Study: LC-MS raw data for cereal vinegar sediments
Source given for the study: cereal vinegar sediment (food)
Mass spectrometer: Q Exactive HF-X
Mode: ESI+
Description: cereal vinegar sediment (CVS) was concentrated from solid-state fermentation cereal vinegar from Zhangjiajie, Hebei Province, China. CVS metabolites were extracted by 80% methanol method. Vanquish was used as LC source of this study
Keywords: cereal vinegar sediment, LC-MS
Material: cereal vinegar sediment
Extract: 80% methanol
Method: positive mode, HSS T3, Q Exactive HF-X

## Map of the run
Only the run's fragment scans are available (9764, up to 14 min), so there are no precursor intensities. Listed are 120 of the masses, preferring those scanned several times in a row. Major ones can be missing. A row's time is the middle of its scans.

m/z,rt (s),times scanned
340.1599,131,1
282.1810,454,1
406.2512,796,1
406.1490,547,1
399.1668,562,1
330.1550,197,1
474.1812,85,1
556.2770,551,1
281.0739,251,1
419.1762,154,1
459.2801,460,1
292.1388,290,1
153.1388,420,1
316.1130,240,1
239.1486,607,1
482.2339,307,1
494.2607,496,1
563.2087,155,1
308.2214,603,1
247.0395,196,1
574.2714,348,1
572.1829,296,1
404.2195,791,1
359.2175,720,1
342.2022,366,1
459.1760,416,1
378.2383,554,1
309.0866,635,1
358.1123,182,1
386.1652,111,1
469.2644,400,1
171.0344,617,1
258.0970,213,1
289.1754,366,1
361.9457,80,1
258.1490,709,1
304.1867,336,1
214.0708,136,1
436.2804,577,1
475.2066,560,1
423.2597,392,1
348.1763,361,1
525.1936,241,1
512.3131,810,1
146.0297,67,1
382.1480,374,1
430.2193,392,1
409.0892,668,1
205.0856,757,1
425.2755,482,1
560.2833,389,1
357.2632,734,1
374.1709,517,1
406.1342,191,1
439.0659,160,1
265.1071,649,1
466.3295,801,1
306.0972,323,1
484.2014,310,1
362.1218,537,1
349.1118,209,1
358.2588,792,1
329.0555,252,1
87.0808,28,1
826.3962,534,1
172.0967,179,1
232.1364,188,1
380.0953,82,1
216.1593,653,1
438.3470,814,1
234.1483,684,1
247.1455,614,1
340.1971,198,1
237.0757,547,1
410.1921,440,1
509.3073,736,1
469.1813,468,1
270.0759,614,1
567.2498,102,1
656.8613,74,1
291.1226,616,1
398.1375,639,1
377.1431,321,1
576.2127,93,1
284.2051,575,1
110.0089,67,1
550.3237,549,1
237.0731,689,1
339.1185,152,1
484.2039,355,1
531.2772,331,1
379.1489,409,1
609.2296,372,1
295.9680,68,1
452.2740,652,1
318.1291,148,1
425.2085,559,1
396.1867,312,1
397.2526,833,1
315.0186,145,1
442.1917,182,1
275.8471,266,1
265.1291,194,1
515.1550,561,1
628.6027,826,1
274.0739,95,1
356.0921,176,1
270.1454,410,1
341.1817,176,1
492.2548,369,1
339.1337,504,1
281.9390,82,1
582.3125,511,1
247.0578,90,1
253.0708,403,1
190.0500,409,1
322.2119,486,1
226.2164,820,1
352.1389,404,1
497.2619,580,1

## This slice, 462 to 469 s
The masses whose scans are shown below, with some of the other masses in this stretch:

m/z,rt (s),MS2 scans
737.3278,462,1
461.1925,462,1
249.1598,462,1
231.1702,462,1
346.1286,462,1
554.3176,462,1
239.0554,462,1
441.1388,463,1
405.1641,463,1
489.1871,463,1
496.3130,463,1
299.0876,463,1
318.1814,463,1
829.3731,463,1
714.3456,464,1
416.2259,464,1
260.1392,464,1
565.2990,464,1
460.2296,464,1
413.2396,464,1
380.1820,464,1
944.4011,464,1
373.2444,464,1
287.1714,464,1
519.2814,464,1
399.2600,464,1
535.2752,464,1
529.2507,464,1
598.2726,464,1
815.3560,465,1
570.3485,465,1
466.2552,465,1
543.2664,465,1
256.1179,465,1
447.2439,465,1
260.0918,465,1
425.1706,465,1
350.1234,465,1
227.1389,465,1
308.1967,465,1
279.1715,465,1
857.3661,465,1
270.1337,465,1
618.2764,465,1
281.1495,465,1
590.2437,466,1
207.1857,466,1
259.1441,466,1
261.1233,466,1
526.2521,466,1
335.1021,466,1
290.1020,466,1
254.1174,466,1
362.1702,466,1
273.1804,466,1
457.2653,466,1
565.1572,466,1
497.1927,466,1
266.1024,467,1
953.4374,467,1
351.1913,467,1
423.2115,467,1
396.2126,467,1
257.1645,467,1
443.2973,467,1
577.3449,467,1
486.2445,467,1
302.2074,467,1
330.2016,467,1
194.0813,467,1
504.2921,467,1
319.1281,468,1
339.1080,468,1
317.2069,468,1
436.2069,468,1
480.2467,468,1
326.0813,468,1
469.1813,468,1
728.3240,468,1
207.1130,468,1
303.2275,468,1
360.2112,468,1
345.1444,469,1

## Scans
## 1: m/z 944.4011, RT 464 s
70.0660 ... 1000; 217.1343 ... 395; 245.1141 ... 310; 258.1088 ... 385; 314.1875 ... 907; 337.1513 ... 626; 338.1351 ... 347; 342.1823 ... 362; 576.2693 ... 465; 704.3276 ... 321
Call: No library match. No formula scored well. Small ions: 70.0660 C4H8N+. Commonly read as 70.0660 (proline immonium), though other structures fit.

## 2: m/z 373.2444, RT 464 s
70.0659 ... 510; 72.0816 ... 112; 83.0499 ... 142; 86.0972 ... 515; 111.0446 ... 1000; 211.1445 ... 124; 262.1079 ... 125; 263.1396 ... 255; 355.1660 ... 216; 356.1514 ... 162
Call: Best ion formula, uncertain: C17H33N4O5+. This ion alone may not settle the call.
Peak formulas, by exact mass: 263.1396 C14H19N2O3+; 211.1445 C11H19N2O2+; 111.0446 C6H7O2+; 86.0972 C5H12N+; 83.0499 C5H7O+; 72.0816 C4H10N+; 70.0659 C4H8N+

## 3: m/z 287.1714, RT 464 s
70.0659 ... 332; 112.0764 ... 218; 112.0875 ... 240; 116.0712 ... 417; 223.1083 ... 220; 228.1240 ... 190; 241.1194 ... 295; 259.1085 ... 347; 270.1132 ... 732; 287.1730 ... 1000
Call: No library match. No formula scored well. Small ions: 116.0712 C5H10NO2+, 112.0875 C5H10N3+, 112.0764 C6H10NO+, 70.0659 C4H8N+. Commonly read as 70.0659 (proline immonium), though other structures fit.

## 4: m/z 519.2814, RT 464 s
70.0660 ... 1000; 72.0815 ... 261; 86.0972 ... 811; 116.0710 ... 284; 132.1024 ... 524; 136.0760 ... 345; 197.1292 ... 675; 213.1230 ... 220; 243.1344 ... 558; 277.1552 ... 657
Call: C26H39N4O7+; most likely C26H38N4O7 as [M+H]+. No structure assigned.
Peak formulas, by exact mass: 277.1552 C15H21N2O3+; 243.1344 C11H19N2O4+; 197.1292 C10H17N2O2+; 136.0760 C8H10NO+; 132.1024 C6H14NO2+; 116.0710 C5H10NO2+; 86.0972 C5H12N+; 72.0815 C4H10N+; 70.0660 C4H8N+

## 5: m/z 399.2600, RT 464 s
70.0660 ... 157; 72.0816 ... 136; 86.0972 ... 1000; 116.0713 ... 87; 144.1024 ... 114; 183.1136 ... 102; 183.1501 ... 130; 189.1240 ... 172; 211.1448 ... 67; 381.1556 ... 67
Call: Best ion formula, uncertain: C19H35N4O5+.
Peak formulas, by exact mass: 211.1448 C11H19N2O2+; 189.1240 C8H17N2O3+; 183.1501 C10H19N2O+; 183.1136 C9H15N2O2+; 144.1024 C7H14NO2+; 116.0713 C5H10NO2+; 86.0972 C5H12N+; 72.0816 C4H10N+; 70.0660 C4H8N+

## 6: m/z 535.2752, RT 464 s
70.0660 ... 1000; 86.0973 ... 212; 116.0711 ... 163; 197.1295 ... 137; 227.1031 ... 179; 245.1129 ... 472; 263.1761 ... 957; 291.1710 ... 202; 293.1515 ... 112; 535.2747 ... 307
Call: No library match. No formula scored well. Small ions: 116.0711 C5H10NO2+, 86.0973 C5H12N+, 70.0660 C4H8N+. Commonly read as 86.0973 (leucine or isoleucine immonium), 70.0660 (proline immonium), though other structures fit.

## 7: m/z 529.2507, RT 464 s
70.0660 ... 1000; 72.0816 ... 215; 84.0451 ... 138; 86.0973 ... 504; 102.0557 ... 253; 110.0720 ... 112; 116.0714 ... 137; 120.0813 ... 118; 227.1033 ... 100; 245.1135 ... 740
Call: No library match. Formula candidates: C23H37N4O10+ 0.08. Small ions: 120.0813 C8H10N+, 116.0714 C5H10NO2+, 110.0720 C5H8N3+, 102.0557 C4H8NO2+, 86.0973 C5H12N+, 84.0451 C4H6NO+, 72.0816 C4H10N+, 70.0660 C4H8N+. Commonly read as 86.0973 (leucine or isoleucine immonium), 70.0660 (proline immonium), though other structures fit.

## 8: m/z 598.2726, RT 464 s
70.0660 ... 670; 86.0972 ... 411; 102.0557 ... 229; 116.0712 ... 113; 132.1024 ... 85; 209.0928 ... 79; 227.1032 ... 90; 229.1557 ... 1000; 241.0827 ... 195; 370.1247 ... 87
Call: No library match. No formula scored well. Small ions: 132.1024 C6H14NO2+, 116.0712 C5H10NO2+, 102.0557 C4H8NO2+, 86.0972 C5H12N+, 70.0660 C4H8N+. Commonly read as 86.0972 (leucine or isoleucine immonium), 70.0660 (proline immonium), though other structures fit.

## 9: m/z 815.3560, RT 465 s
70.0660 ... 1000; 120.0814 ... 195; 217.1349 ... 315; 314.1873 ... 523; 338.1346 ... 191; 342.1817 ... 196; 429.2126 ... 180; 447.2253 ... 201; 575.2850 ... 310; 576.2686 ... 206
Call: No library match. No formula scored well. Small ions: 120.0814 C8H10N+, 70.0660 C4H8N+. Commonly read as 120.0814 (phenylalanine immonium), 70.0660 (proline immonium), though other structures fit.

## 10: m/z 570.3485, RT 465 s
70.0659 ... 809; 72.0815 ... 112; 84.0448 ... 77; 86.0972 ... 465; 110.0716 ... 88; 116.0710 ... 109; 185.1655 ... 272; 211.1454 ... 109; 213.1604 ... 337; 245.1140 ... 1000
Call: C27H48N5O8+; most likely C27H47N5O8 as [M+H]+. No structure assigned.
Peak formulas, by exact mass: 245.1140 C10H17N2O5+; 213.1604 C11H21N2O2+; 211.1454 C11H19N2O2+; 185.1655 C10H21N2O+; 116.0710 C5H10NO2+; 110.0716 C5H8N3+; 86.0972 C5H12N+; 84.0448 C4H6NO+; 72.0815 C4H10N+; 70.0659 C4H8N+

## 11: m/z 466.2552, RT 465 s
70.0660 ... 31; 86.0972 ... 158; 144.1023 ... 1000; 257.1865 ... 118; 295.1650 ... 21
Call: C23H36N3O7+; most likely C23H35N3O7 as [M+H]+. No structure assigned.
Peak formulas, by exact mass: 257.1865 C13H25N2O3+; 144.1023 C7H14NO2+; 86.0972 C5H12N+

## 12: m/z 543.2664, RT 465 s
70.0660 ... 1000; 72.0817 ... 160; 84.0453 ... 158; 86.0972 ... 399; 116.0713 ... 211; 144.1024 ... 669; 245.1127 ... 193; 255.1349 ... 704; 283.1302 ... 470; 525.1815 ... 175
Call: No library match. No formula scored well. Small ions: 144.1024 C7H14NO2+, 116.0713 C5H10NO2+, 86.0972 C5H12N+, 84.0453 C4H6NO+, 70.0660 C4H8N+. Commonly read as 86.0972 (leucine or isoleucine immonium), 84.0453 (glutamate or glutamine fragment), 70.0660 (proline immonium), though other structures fit.

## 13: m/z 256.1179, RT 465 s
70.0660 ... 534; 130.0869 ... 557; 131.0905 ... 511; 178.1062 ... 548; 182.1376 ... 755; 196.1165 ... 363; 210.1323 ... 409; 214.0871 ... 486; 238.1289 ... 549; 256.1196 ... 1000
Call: Composition C12H18NO5+; not identified further. This scan alone may not settle the call.

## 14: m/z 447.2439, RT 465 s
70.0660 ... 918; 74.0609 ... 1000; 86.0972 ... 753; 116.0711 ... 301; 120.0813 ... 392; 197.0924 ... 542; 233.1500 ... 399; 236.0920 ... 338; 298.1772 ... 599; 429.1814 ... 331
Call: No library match. No formula scored well. Small ions: 120.0813 C8H10N+, 116.0711 C5H10NO2+, 86.0972 C5H12N+, 74.0609 C3H8NO+, 70.0660 C4H8N+. Commonly read as 120.0813 (phenylalanine immonium), 86.0972 (leucine or isoleucine immonium), 70.0660 (proline immonium), though other structures fit.

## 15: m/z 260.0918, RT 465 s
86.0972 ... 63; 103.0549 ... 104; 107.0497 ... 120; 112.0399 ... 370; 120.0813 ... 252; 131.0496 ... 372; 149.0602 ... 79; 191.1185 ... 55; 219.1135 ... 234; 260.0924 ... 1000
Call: Best ion formula, uncertain: C14H14NO4+. This ion alone may not settle the call.
Peak formulas, by exact mass: 260.0924 C14H14NO4+ (precursor); 149.0602 C9H9O2+; 131.0496 C9H7O+; 120.0813 C8H10N+; 112.0399 C5H6NO2+; 107.0497 C7H7O+; 103.0549 C8H7+

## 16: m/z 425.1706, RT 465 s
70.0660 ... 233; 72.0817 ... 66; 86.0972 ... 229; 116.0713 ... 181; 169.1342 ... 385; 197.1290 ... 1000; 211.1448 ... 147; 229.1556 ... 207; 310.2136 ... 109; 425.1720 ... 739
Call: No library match. Formula candidates: C23H25N2O6+ 0.65. Top candidate: [M+H]+ of C23H24N2O6. Assuming C23H25N2O6+: assigned product ions: 211.1448 C11H19N2O2+, 197.1290 C10H17N2O2+, 169.1342 C9H17N2O+, 116.0713 C5H10NO2+, 86.0972 C5H12N+, 72.0817 C4H10N+, 70.0660 C4H8N+.

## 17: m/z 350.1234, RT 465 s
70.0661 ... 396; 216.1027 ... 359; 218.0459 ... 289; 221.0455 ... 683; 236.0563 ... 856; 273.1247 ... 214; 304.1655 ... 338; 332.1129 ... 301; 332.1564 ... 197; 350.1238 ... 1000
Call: C17H20NO7+; most likely C17H19NO7 as [M+H]+. No structure assigned.
Peak formulas, by exact mass: 350.1238 C17H20NO7+ (precursor); 236.0563 C11H10NO5+; 221.0455 C11H9O5+; 218.0459 C11H8NO4+; 216.1027 C13H14NO2+; 70.0661 C4H8N+

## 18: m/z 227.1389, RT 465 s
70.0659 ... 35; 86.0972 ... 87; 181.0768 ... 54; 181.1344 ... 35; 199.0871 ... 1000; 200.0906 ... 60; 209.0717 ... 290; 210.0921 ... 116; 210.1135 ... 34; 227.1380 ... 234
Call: Best ion formula, uncertain: C11H19N2O3+. May be an in-source fragment.

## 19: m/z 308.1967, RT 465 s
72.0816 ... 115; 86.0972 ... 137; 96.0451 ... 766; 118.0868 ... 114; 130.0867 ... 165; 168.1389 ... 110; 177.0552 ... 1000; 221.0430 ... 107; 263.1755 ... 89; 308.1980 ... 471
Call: Best ion formula, uncertain: C16H26N3O3+.
Peak formulas, by exact mass: 308.1980 C16H26N3O3+ (precursor); 177.0552 C10H9O3+; 168.1389 C10H18NO+; 130.0867 C6H12NO2+; 118.0868 C5H12NO2+; 96.0451 C5H6NO+; 86.0972 C5H12N+; 72.0816 C4H10N+

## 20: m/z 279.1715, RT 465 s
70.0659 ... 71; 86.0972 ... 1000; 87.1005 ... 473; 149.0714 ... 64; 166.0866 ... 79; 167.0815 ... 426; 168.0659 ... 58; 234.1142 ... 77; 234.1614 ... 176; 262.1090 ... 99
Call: C15H23N2O3+; most likely C15H22N2O3 as [M+H]+. No structure assigned.
Peak formulas, by exact mass: 234.1142 C13H16NO3+; 168.0659 C8H10NO3+; 167.0815 C8H11N2O2+; 166.0866 C9H12NO2+; 149.0714 C8H9N2O+; 86.0972 C5H12N+; 70.0659 C4H8N+

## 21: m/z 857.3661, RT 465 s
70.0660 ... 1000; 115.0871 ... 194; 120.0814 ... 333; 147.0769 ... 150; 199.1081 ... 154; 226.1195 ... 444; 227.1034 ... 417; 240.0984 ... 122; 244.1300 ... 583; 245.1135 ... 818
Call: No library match. No formula scored well. Small ions: 147.0769 C5H11N2O3+, 120.0814 C8H10N+, 115.0871 C5H11N2O+, 70.0660 C4H8N+. Commonly read as 120.0814 (phenylalanine immonium), 70.0660 (proline immonium), though other structures fit.

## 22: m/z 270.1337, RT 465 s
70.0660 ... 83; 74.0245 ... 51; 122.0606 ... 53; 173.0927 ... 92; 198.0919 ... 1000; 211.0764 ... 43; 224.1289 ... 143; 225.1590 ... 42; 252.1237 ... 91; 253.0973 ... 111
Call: C13H20NO5+; most likely C13H19NO5 as [M+H]+. No structure assigned.
Peak formulas, by exact mass: 252.1237 C13H18NO4+; 224.1289 C12H18NO3+; 198.0919 C13H12NO+; 122.0606 C7H8NO+; 74.0245 C2H4NO2+; 70.0660 C4H8N+

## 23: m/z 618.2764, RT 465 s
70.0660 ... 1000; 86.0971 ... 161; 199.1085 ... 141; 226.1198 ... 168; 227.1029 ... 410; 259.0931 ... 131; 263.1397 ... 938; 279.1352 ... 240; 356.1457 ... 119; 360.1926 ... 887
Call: C29H40N5O10+; most likely C29H39N5O10 as [M+H]+. No structure assigned.
Peak formulas, by exact mass: 360.1926 C19H26N3O4+; 356.1457 C15H22N3O7+; 279.1352 C14H19N2O4+; 263.1397 C14H19N2O3+; 259.0931 C10H15N2O6+; 227.1029 C10H15N2O4+; 226.1198 C10H16N3O3+; 199.1085 C9H15N2O3+; 86.0971 C5H12N+; 70.0660 C4H8N+

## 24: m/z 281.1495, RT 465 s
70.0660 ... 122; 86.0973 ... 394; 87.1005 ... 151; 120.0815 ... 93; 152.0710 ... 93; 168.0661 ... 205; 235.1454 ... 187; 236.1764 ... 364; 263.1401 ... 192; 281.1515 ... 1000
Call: C14H21N2O4+; most likely C14H20N2O4 as [M+H]+. No structure assigned.
Peak formulas, by exact mass: 281.1515 C14H21N2O4+ (precursor); 263.1401 C14H19N2O3+; 235.1454 C13H19N2O2+; 168.0661 C8H10NO3+; 152.0710 C8H10NO2+; 120.0815 C8H10N+; 86.0973 C5H12N+; 70.0660 C4H8N+

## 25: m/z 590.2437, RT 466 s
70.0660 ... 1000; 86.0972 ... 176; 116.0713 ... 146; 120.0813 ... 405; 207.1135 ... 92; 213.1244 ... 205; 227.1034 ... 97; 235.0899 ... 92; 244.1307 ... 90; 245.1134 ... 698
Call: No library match. No formula scored well. Small ions: 120.0813 C8H10N+, 116.0713 C5H10NO2+, 86.0972 C5H12N+, 70.0660 C4H8N+. Commonly read as 120.0813 (phenylalanine immonium), 86.0972 (leucine or isoleucine immonium), 70.0660 (proline immonium), though other structures fit.

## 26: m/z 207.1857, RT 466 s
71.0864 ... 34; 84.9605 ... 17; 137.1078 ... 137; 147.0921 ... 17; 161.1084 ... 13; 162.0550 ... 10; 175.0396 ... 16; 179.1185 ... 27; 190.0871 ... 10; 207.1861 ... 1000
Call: Best ion formula, uncertain: C13H23N2+.
Peak formulas, by exact mass: 207.1861 C13H23N2+ (precursor); 137.1078 C8H13N2+; 71.0864 C5H11+

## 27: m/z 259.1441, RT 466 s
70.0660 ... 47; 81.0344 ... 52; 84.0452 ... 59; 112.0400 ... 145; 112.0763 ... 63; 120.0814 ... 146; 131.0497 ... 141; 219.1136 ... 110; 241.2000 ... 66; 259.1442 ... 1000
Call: Best ion formula, uncertain: C15H19N2O2+. May be an in-source fragment.
Peak formulas, by exact mass: 259.1442 C15H19N2O2+ (precursor); 219.1136 C12H15N2O2+; 131.0497 C9H7O+; 120.0814 C8H10N+; 112.0763 C6H10NO+; 112.0400 C5H6NO2+; 84.0452 C4H6NO+; 81.0344 C5H5O+; 70.0660 C4H8N+

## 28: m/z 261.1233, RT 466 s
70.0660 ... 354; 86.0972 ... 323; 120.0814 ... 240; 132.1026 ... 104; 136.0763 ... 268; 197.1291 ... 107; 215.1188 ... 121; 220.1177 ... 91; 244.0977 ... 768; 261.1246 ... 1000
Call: Composition C14H17N2O3+; not identified further. Class: Carboxylic acids and derivatives.
Peak formulas, by exact mass: 261.1246 C14H17N2O3+ (precursor); 244.0977 C14H14NO3+; 215.1188 C13H15N2O+; 136.0763 C8H10NO+; 120.0814 C8H10N+; 86.0972 C5H12N+; 70.0660 C4H8N+

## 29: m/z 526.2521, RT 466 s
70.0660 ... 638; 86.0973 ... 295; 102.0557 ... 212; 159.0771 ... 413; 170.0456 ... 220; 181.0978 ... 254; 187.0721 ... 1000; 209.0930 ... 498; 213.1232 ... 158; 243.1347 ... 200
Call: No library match. Formula candidates: C26H37N3NaO7+ 0.18. Small ions: 170.0456 C7H8NO4+, 159.0771 C6H11N2O3+, 102.0557 C4H8NO2+, 86.0973 C5H12N+, 70.0660 C4H8N+. Commonly read as 86.0973 (leucine or isoleucine immonium), 70.0660 (proline immonium), though other structures fit.

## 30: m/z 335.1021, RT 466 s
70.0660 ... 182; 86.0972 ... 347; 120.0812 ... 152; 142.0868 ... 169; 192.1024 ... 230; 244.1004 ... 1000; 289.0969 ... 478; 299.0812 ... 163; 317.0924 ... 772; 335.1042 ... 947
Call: C19H15N2O4+; most likely C19H14N2O4 as [M+H]+. No structure assigned.

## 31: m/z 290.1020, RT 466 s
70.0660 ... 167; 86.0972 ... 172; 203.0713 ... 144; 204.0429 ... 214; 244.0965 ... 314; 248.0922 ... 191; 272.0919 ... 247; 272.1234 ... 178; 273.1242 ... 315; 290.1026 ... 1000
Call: Composition C15H16NO5+; not identified further.
Peak formulas, by exact mass: 290.1026 C15H16NO5+ (precursor); 248.0922 C13H14NO4+; 204.0429 C11H8O4+•; 203.0713 C12H11O3+; 70.0660 C4H8N+

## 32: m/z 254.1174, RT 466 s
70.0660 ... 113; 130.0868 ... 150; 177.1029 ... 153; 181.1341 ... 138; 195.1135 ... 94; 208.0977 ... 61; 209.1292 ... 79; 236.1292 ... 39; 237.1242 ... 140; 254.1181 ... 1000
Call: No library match. No formula scored well. Small ions: 130.0868 C6H12NO2+, 70.0660 C4H8N+. Commonly read as 70.0660 (proline immonium), though other structures fit.

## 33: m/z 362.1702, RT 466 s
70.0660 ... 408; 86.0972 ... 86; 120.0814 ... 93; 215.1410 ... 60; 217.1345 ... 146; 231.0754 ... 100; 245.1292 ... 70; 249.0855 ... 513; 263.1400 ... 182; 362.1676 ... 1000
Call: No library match. No formula scored well. Small ions: 120.0814 C8H10N+, 86.0972 C5H12N+, 70.0660 C4H8N+. Commonly read as 120.0814 (phenylalanine immonium), 86.0972 (leucine or isoleucine immonium), 70.0660 (proline immonium), though other structures fit.

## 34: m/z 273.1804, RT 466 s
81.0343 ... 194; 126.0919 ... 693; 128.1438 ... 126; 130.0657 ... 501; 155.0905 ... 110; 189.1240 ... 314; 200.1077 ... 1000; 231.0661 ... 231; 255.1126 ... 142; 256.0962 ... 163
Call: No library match. Formula candidates: C13H25N2O4+ 0.21. Small ions: 128.1438 C8H18N+, 126.0919 C7H12NO+, 81.0343 C5H5O+.

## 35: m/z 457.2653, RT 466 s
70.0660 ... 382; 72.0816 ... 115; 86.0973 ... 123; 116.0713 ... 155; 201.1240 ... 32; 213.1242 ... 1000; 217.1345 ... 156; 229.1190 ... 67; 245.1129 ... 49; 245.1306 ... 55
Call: Best ion formula, uncertain: C21H37N4O7+.
Peak formulas, by exact mass: 245.1306 C14H17N2O2+; 229.1190 C10H17N2O4+; 217.1345 C13H17N2O+; 213.1242 C10H17N2O3+; 116.0713 C5H10NO2+; 86.0973 C5H12N+; 72.0816 C4H10N+; 70.0660 C4H8N+

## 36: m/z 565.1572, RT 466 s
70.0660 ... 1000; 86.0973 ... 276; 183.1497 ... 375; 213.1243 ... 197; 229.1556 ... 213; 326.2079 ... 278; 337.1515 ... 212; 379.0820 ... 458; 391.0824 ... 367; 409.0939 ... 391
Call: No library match. No formula scored well. Small ions: 86.0973 C5H12N+, 70.0660 C4H8N+. Commonly read as 86.0973 (leucine or isoleucine immonium), 70.0660 (proline immonium), though other structures fit.

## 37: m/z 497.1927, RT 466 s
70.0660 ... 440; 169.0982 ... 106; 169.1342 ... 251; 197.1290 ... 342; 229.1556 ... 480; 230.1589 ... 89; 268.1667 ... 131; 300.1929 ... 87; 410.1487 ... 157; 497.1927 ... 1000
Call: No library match. No formula scored well. Small ions: 169.1342 C9H17N2O+, 169.0982 C8H13N2O2+, 70.0660 C4H8N+. Commonly read as 70.0660 (proline immonium), though other structures fit.

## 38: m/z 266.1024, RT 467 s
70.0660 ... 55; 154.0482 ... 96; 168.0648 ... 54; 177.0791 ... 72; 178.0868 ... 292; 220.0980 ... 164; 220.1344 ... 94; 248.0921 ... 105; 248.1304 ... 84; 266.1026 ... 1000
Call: Best ion formula, uncertain: C13H16NO5+.
Peak formulas, by exact mass: 266.1026 C13H16NO5+ (precursor); 248.0921 C13H14NO4+; 220.0980 C12H14NO3+; 178.0868 C10H12NO2+; 177.0791 C10H11NO2+•; 70.0660 C4H8N+

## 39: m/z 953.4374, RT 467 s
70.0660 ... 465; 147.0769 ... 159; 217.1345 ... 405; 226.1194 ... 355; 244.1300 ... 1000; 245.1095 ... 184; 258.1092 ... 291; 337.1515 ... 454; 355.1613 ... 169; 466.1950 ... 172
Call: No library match. No formula scored well. Small ions: 147.0769 C5H11N2O3+, 70.0660 C4H8N+. Commonly read as 70.0660 (proline immonium), though other structures fit.

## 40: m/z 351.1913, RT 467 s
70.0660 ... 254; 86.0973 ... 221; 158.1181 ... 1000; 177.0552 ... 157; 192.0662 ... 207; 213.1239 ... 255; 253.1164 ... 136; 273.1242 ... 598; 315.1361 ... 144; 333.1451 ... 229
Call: C18H27N2O5+; most likely C18H26N2O5 as [M+H]+. No structure assigned.
Peak formulas, by exact mass: 273.1242 C15H17N2O3+; 213.1239 C10H17N2O3+; 192.0662 C10H10NO3+; 177.0552 C10H9O3+; 158.1181 C8H16NO2+; 86.0973 C5H12N+; 70.0660 C4H8N+

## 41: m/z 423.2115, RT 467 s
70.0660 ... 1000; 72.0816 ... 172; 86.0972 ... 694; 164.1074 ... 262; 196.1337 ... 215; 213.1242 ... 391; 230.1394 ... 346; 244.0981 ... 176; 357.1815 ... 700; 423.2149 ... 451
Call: Best ion formula, uncertain: C21H31N2O7+. This ion alone may not settle the call.
Peak formulas, by exact mass: 423.2149 C21H31N2O7+ (precursor); 357.1815 C20H25N2O4+; 244.0981 C14H14NO3+; 230.1394 C11H20NO4+; 213.1242 C10H17N2O3+; 196.1337 C11H18NO2+; 164.1074 C10H14NO+; 86.0972 C5H12N+; 72.0816 C4H10N+; 70.0660 C4H8N+

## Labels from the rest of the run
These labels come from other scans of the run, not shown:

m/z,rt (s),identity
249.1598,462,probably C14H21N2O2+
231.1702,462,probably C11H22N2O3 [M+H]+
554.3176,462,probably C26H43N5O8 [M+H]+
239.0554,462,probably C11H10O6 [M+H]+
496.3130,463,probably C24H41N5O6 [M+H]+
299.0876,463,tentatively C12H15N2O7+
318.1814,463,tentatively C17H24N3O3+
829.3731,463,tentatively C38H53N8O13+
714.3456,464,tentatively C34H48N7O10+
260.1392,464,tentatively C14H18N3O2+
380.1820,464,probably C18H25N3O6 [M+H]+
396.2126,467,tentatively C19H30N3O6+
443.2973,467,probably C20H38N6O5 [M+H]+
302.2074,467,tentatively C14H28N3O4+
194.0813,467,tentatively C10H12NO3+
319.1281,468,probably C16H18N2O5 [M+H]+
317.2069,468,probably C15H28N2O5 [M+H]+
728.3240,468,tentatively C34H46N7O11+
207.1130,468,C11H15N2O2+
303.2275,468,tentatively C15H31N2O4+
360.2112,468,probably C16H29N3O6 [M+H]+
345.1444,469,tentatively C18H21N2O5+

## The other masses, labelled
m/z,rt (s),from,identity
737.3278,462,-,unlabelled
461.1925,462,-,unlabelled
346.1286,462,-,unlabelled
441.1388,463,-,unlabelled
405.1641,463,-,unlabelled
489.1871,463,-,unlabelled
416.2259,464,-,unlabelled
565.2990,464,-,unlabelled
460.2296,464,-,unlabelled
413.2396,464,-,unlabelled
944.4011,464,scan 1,unlabelled
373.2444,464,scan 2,tentatively C17H33N4O5+
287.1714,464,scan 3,unlabelled
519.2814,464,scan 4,probably C26H38N4O7 [M+H]+
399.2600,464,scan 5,tentatively C19H35N4O5+
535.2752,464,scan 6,unlabelled
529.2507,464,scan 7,unlabelled
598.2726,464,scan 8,unlabelled
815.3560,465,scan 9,unlabelled
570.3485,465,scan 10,probably C27H47N5O8 [M+H]+
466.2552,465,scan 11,probably C23H35N3O7 [M+H]+
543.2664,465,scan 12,unlabelled
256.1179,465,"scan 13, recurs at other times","probably C12H18NO5+ (perhaps background, or a peak's tail)"
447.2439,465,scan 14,unlabelled
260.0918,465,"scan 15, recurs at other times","tentatively C14H14NO4+ (perhaps background, or a peak's tail)"
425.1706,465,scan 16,unlabelled
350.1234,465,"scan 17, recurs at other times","probably C17H19NO7 [M+H]+ (perhaps background, or a peak's tail)"
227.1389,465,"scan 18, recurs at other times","tentatively C11H19N2O3+ (perhaps background, or a peak's tail)"
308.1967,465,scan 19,tentatively C16H26N3O3+
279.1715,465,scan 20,probably C15H22N2O3 [M+H]+
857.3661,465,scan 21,unlabelled
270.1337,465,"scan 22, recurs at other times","probably C13H19NO5 [M+H]+ (perhaps background, or a peak's tail)"
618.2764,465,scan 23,probably C29H39N5O10 [M+H]+
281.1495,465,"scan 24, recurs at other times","probably C14H20N2O4 [M+H]+ (perhaps background, or a peak's tail)"
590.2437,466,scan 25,unlabelled
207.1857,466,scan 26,tentatively C13H23N2+
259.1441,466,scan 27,tentatively C15H19N2O2+
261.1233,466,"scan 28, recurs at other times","C14H17N2O3+ (perhaps background, or a peak's tail)"
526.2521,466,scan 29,unlabelled
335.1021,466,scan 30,probably C19H14N2O4 [M+H]+
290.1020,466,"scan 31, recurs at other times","C15H16NO5+ (perhaps background, or a peak's tail)"
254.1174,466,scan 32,unlabelled
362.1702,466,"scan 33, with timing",probably [M+H-H2O]+ of the molecule that gives 380.1820 (C18H25N3O6)
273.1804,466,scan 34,unlabelled
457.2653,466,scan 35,tentatively C21H37N4O7+
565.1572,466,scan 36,unlabelled
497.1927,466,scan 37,unlabelled
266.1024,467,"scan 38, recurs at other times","tentatively C13H16NO5+ (perhaps background, or a peak's tail)"
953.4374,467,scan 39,unlabelled
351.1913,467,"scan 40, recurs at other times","probably C18H26N2O5 [M+H]+ (perhaps background, or a peak's tail)"
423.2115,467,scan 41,tentatively C21H31N2O7+
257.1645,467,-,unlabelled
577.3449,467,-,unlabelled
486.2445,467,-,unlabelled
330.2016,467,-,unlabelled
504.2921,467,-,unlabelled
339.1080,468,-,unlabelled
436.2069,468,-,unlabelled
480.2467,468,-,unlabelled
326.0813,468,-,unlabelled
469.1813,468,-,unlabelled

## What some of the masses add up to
- At 464 s, 2 masses probably come from one molecule, C18H25N3O6: 380.1820 [M+H]+ and 362.1702 [M+H-H2O]+.